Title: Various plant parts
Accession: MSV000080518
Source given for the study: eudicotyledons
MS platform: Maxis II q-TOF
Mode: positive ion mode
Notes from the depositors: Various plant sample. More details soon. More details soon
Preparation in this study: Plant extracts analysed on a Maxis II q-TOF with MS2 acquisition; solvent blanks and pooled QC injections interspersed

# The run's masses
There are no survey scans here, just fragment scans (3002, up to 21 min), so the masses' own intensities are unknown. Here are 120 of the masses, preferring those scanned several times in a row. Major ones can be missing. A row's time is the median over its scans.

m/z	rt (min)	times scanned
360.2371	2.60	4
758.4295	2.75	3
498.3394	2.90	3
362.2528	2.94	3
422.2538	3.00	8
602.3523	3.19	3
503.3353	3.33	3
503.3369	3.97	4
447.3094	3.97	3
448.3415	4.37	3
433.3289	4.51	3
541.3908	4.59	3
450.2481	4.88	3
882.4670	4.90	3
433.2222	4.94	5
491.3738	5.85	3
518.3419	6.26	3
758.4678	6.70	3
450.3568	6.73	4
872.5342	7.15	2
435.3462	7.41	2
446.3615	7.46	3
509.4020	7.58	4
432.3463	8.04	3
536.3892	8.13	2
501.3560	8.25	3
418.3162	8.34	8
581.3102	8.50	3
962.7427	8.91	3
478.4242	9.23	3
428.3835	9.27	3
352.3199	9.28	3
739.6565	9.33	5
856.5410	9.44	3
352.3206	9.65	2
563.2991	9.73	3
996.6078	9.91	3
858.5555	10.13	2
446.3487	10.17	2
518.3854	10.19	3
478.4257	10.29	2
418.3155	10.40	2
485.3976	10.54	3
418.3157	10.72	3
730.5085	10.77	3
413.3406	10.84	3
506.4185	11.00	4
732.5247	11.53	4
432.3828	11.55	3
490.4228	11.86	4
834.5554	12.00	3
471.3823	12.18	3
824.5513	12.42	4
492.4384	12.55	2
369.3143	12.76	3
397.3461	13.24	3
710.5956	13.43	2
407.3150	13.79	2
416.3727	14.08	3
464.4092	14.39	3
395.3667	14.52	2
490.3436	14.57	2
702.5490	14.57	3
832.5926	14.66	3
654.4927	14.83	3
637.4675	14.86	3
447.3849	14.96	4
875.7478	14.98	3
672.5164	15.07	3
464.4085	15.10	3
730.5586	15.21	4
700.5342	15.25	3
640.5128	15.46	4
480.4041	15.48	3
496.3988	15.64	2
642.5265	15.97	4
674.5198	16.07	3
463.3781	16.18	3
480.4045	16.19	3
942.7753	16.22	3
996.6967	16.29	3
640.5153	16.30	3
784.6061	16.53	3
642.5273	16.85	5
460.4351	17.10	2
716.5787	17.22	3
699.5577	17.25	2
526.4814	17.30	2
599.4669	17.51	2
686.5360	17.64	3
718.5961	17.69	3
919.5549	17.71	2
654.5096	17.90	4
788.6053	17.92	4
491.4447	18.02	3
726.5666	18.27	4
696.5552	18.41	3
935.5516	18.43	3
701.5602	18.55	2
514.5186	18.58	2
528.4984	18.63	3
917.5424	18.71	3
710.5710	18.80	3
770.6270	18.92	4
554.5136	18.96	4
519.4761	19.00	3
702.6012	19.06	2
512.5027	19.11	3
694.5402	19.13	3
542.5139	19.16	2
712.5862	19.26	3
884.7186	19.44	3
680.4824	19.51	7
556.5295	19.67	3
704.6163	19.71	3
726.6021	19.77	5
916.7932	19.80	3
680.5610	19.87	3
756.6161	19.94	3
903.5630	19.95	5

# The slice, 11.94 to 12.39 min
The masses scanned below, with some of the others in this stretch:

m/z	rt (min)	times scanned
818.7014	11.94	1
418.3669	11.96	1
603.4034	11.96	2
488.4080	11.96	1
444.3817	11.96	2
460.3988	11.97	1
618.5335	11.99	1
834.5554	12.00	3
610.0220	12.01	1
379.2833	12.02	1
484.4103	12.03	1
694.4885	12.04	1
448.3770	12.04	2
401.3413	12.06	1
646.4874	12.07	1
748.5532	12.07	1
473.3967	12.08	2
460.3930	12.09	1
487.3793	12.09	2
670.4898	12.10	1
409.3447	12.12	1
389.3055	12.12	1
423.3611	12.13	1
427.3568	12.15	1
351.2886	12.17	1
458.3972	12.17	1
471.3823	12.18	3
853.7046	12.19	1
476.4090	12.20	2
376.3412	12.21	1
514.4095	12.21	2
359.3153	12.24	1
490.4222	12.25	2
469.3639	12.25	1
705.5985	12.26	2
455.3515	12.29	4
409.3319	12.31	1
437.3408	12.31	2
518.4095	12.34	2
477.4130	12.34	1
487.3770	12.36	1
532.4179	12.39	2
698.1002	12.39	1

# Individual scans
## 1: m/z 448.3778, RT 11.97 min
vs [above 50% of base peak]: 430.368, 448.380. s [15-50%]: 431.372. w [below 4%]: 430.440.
Composition C28H50NO3+; not identified further. Confidence 0.94.

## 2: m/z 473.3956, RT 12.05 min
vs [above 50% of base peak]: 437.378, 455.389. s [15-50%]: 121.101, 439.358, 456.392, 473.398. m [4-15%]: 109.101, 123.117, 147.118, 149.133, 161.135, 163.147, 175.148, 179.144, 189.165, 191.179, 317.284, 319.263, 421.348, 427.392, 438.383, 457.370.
Losses from the precursor: CH2O2 to 427.392. Assigned product ions: 455.389 C31H51O2+, 439.358 C30H47O2+, 437.378 C31H49O+. C31H53O3+; most likely C31H52O3 as [M+H]+. No structure assigned. Confidence 0.82.

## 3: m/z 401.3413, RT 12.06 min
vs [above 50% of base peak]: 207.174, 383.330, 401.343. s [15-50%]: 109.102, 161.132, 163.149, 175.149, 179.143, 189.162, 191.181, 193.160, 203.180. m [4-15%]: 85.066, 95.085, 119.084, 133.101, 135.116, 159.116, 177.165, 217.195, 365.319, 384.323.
Peaks explained: 383.330 C27H43O+, 207.174 C14H23O+, 203.180 C15H23+, 193.160 C13H21O+, 191.181 C14H23+, 189.162 C14H21+. Composition C27H45O2+; not identified further. Confidence 1.00.

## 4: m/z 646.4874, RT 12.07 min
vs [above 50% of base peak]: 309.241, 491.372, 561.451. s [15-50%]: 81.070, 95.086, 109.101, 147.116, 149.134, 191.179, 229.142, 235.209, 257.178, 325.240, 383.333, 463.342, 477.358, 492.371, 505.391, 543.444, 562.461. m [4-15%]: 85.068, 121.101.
Unassigned.

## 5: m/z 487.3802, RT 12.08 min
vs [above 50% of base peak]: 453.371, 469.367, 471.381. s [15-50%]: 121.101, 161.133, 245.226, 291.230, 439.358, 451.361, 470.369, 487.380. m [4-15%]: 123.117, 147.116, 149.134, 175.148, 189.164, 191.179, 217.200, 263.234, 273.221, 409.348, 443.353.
Assigned product ions: 469.367 C31H49O3+, 451.361 C31H47O2+, 439.358 C30H47O2+, 291.230 C19H31O2+. Composition C31H51O4+; not identified further. Confidence 0.94.

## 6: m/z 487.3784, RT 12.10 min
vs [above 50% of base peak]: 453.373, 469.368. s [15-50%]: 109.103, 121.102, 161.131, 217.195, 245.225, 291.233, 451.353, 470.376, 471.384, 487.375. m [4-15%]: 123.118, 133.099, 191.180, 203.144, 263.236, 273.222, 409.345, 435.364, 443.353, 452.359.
Peaks explained: 469.368 C31H49O3+, 291.233 C19H31O2+. Composition C31H51O4+; not identified further. Confidence 0.94.

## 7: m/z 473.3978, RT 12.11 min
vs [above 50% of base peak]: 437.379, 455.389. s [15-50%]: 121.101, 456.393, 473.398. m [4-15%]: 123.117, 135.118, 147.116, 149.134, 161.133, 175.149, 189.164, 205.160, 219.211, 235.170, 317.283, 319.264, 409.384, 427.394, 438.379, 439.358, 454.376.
Assigned product ions: 455.389 C31H51O2+, 437.379 C31H49O+, 319.264 C21H35O2+. C31H53O3+; most likely C31H52O3 as [M+H]+. No structure assigned. Confidence 0.82.

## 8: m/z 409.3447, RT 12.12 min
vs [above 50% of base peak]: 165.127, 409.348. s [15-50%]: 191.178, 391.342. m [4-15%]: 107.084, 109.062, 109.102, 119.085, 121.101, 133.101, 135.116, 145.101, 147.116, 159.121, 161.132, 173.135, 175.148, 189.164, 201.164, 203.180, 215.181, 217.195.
Fragments: 203.180 C15H23+, 201.164 C15H21+, 191.178 C14H23+, 189.164 C14H21+, 165.127 C11H17O+, 107.084 C8H11+. Composition C29H45O+; not identified further. Confidence 0.98.

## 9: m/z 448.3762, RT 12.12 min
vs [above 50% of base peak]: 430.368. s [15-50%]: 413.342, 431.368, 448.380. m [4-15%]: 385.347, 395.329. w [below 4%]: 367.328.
Fragments: 430.368 C28H48NO2+, 413.342 C28H45O2+. Composition C28H50NO3+; not identified further. Confidence 0.94.

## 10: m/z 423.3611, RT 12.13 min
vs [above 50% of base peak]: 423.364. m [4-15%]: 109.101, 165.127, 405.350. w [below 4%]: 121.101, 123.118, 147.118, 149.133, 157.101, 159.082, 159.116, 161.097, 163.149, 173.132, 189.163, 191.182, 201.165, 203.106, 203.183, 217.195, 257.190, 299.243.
Losses from the precursor: H2O to 405.350. Assigned ions: 165.127 C11H17O+, 109.101 C8H13+. Ion formula probably C30H47O+. Confidence 0.58.

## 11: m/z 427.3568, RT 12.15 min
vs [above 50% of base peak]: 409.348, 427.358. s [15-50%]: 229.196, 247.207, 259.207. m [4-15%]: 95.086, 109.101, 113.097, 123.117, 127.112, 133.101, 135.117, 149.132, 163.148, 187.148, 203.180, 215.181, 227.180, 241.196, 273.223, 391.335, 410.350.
Fragments: 409.348 C29H45O+, 259.207 C18H27O+, 247.207 C17H27O+, 241.196 C18H25+, 229.196 C17H25+, 215.181 C16H23+. Composition C29H47O2+; not identified further. Confidence 1.00.

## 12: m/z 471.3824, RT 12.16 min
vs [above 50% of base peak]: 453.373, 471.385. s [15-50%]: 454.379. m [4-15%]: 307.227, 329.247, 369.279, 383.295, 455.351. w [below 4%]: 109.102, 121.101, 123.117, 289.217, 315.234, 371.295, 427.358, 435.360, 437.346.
Assigned ions: 453.373 C31H49O2+, 369.279 C25H37O2+, 307.227 C19H31O3+. Composition C31H51O3+; not identified further. Confidence 1.00.

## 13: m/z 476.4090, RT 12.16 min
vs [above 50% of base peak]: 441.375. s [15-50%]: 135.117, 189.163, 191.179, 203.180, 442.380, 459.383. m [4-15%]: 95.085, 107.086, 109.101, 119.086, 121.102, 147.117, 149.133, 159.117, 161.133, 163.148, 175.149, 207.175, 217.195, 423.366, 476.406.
Peaks explained: 459.383 C30H51O3+, 441.375 C30H49O2+, 191.179 C14H23+. Composition C30H54NO3+; not identified further. Confidence 1.00.

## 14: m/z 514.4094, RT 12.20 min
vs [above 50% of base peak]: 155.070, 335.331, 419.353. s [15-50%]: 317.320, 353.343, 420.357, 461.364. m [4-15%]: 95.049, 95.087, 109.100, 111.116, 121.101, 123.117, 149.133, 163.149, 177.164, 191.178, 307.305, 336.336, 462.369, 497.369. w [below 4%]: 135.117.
Fragments: 419.353 C27H47O3+, 155.070 C8H11O3+. C29H56NO6+; most likely C29H52O6 as [M+NH4]+. No structure assigned. Confidence 0.99.

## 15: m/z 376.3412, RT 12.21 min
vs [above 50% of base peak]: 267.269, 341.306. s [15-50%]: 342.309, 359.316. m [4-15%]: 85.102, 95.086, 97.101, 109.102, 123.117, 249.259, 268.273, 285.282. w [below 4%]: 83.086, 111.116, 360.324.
Losses from the precursor: NH3 to 359.316, H2O + NH3 to 341.306. Peaks explained: 341.306 C21H41O3+, 267.269 C18H35O+. Probably MG 18:0, C21H42O4, as [M+NH4]+. Confidence 0.75.

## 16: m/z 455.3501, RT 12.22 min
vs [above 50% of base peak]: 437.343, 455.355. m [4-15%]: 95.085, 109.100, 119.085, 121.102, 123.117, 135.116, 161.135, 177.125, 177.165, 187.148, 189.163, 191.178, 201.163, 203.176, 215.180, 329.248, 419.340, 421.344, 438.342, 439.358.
Losses from the precursor: H2O to 437.343. Fragments: 437.343 C30H45O2+, 191.178 C14H23+, 189.163 C14H21+. C30H47O3+; most likely C30H46O3 as [M+H]+. No structure assigned. Confidence 0.77.

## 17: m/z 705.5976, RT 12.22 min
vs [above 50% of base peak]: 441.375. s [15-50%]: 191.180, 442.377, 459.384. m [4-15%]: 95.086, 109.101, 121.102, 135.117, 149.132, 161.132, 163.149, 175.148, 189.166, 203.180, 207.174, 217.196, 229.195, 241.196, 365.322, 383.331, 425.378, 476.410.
By mass alone: 95.086 C7H11+.

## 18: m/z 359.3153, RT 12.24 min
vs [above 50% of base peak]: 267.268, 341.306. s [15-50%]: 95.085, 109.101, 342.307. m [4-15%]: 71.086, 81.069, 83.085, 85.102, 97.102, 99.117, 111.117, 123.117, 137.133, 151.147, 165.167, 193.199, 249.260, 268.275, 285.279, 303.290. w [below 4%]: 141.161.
Appears at about the same time as scan 15, and the two masses fit one molecule, C21H42O4, as [M+NH4]+ there and [M+H]+ here. Fragments: 341.306 C21H41O3+, 267.268 C18H35O+. [M+H]+ of C21H42O4. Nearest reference: MG 18:0; the fit is partial. Branching and the place of the chain on the backbone are not determined.

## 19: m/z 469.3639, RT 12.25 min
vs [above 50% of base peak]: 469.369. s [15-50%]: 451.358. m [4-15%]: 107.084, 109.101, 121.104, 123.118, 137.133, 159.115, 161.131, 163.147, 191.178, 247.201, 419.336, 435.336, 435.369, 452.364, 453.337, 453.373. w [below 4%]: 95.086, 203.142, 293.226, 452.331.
Fragment formulas: 453.337 C30H45O3+, 451.358 C31H47O2+, 191.178 C14H23+, 137.133 C10H17+, 109.101 C8H13+, 107.084 C8H11+. Ion formula probably C31H49O3+. Confidence 0.79.

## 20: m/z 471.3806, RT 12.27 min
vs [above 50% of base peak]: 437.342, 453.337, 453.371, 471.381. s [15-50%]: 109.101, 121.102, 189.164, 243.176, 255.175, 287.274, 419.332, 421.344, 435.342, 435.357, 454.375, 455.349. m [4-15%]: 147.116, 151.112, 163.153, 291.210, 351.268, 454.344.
Losses from the precursor: H2O to 453.371, 2 H2O to 435.357. Fragments: 455.349 C30H47O3+, 453.371 C31H49O2+, 437.342 C30H45O2+, 287.274 C21H35+. Ion formula probably C31H51O3+. Confidence 0.57.

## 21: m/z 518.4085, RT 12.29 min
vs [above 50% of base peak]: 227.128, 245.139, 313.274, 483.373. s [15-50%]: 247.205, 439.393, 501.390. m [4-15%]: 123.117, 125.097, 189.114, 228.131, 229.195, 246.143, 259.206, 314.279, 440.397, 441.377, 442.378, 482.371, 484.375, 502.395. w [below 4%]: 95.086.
Losses from the precursor: H2O + NH3 to 483.373. Assigned product ions: 313.274 C19H37O3+, 245.139 C12H21O5+, 227.128 C12H19O4+. Ion formula probably C28H56NO7+.

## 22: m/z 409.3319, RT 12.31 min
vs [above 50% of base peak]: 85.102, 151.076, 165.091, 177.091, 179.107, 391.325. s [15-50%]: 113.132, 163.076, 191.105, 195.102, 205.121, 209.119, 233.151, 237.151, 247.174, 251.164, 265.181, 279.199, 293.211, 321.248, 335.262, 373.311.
Losses from the precursor: 2 H2O to 373.311. Formula candidates: C25H45O4+, score 0.69. The first would be C25H44O4 as [M+H]+. If C25H45O4+: fragments: 165.091 C10H13O2+, 151.076 C9H11O2+.

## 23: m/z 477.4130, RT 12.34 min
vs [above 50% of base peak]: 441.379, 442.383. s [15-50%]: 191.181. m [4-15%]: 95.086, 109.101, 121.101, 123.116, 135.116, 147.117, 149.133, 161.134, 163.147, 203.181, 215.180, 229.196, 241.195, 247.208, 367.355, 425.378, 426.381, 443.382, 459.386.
C30H54NO3+; most likely C30H50O3 as [M+NH4]+. No structure assigned. The selected precursor is its M+1 isotope peak. Confidence 0.87.

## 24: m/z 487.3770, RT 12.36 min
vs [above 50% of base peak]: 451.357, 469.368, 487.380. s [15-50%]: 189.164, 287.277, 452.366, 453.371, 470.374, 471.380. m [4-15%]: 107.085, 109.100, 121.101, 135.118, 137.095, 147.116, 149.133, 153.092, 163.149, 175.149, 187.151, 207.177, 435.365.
Fragment formulas: 469.368 C31H49O3+, 451.357 C31H47O2+, 189.164 C14H21+, 153.092 C9H13O2+, 137.095 C9H13O+, 107.085 C8H11+. Ion formula probably C31H51O4+. Confidence 0.83.

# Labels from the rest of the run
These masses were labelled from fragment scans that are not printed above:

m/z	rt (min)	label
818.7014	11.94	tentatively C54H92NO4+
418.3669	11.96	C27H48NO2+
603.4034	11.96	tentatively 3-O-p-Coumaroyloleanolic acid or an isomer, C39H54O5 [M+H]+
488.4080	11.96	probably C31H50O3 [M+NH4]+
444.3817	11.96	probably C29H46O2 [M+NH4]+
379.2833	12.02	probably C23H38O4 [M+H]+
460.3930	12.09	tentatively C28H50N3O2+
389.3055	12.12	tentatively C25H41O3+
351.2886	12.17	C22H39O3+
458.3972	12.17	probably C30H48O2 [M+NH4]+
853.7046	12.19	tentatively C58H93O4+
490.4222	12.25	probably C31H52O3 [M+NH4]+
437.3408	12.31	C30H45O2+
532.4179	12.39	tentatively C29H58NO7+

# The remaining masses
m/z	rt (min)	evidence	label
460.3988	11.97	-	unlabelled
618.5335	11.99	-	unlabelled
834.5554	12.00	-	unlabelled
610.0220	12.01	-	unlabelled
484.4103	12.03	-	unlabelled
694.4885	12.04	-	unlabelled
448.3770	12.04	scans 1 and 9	C28H50NO3+
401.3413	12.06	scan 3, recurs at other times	C27H45O2+ (perhaps background, or a peak's tail)
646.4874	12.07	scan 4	unlabelled
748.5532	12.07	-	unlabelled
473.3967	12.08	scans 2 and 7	probably C31H52O3 [M+H]+
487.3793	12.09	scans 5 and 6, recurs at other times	C31H51O4+ (perhaps background, or a peak's tail)
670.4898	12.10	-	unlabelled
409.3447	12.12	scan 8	C29H45O+
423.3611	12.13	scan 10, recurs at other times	tentatively C30H47O+ (perhaps background, or a peak's tail)
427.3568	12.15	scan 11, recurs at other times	C29H47O2+ (perhaps background, or a peak's tail)
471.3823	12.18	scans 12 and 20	C31H51O3+
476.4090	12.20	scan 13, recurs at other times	C30H54NO3+ (perhaps background, or a peak's tail)
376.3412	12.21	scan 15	likely MG 18:0, C21H42O4 [M+NH4]+
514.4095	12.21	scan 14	probably C29H52O6 [M+NH4]+
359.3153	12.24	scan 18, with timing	probably [M+H]+ of the molecule that gives 376.3412 (likely MG 18:0)
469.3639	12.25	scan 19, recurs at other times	tentatively C31H49O3+ (perhaps background, or a peak's tail)
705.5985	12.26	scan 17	unlabelled
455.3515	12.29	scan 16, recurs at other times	probably C30H46O3 [M+H]+ (perhaps background, or a peak's tail)
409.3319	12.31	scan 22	unlabelled
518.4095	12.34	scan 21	tentatively C28H56NO7+
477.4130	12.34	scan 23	perhaps an isotope peak of C30H54NO3+
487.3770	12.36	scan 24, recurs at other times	tentatively C31H51O4+ (perhaps background, or a peak's tail)
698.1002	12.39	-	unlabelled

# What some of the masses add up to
- At 12.21 min, 2 masses probably come from one molecule, likely MG 18:0 (C21H42O4): 376.3412 [M+NH4]+ and 359.3153 [M+H]+.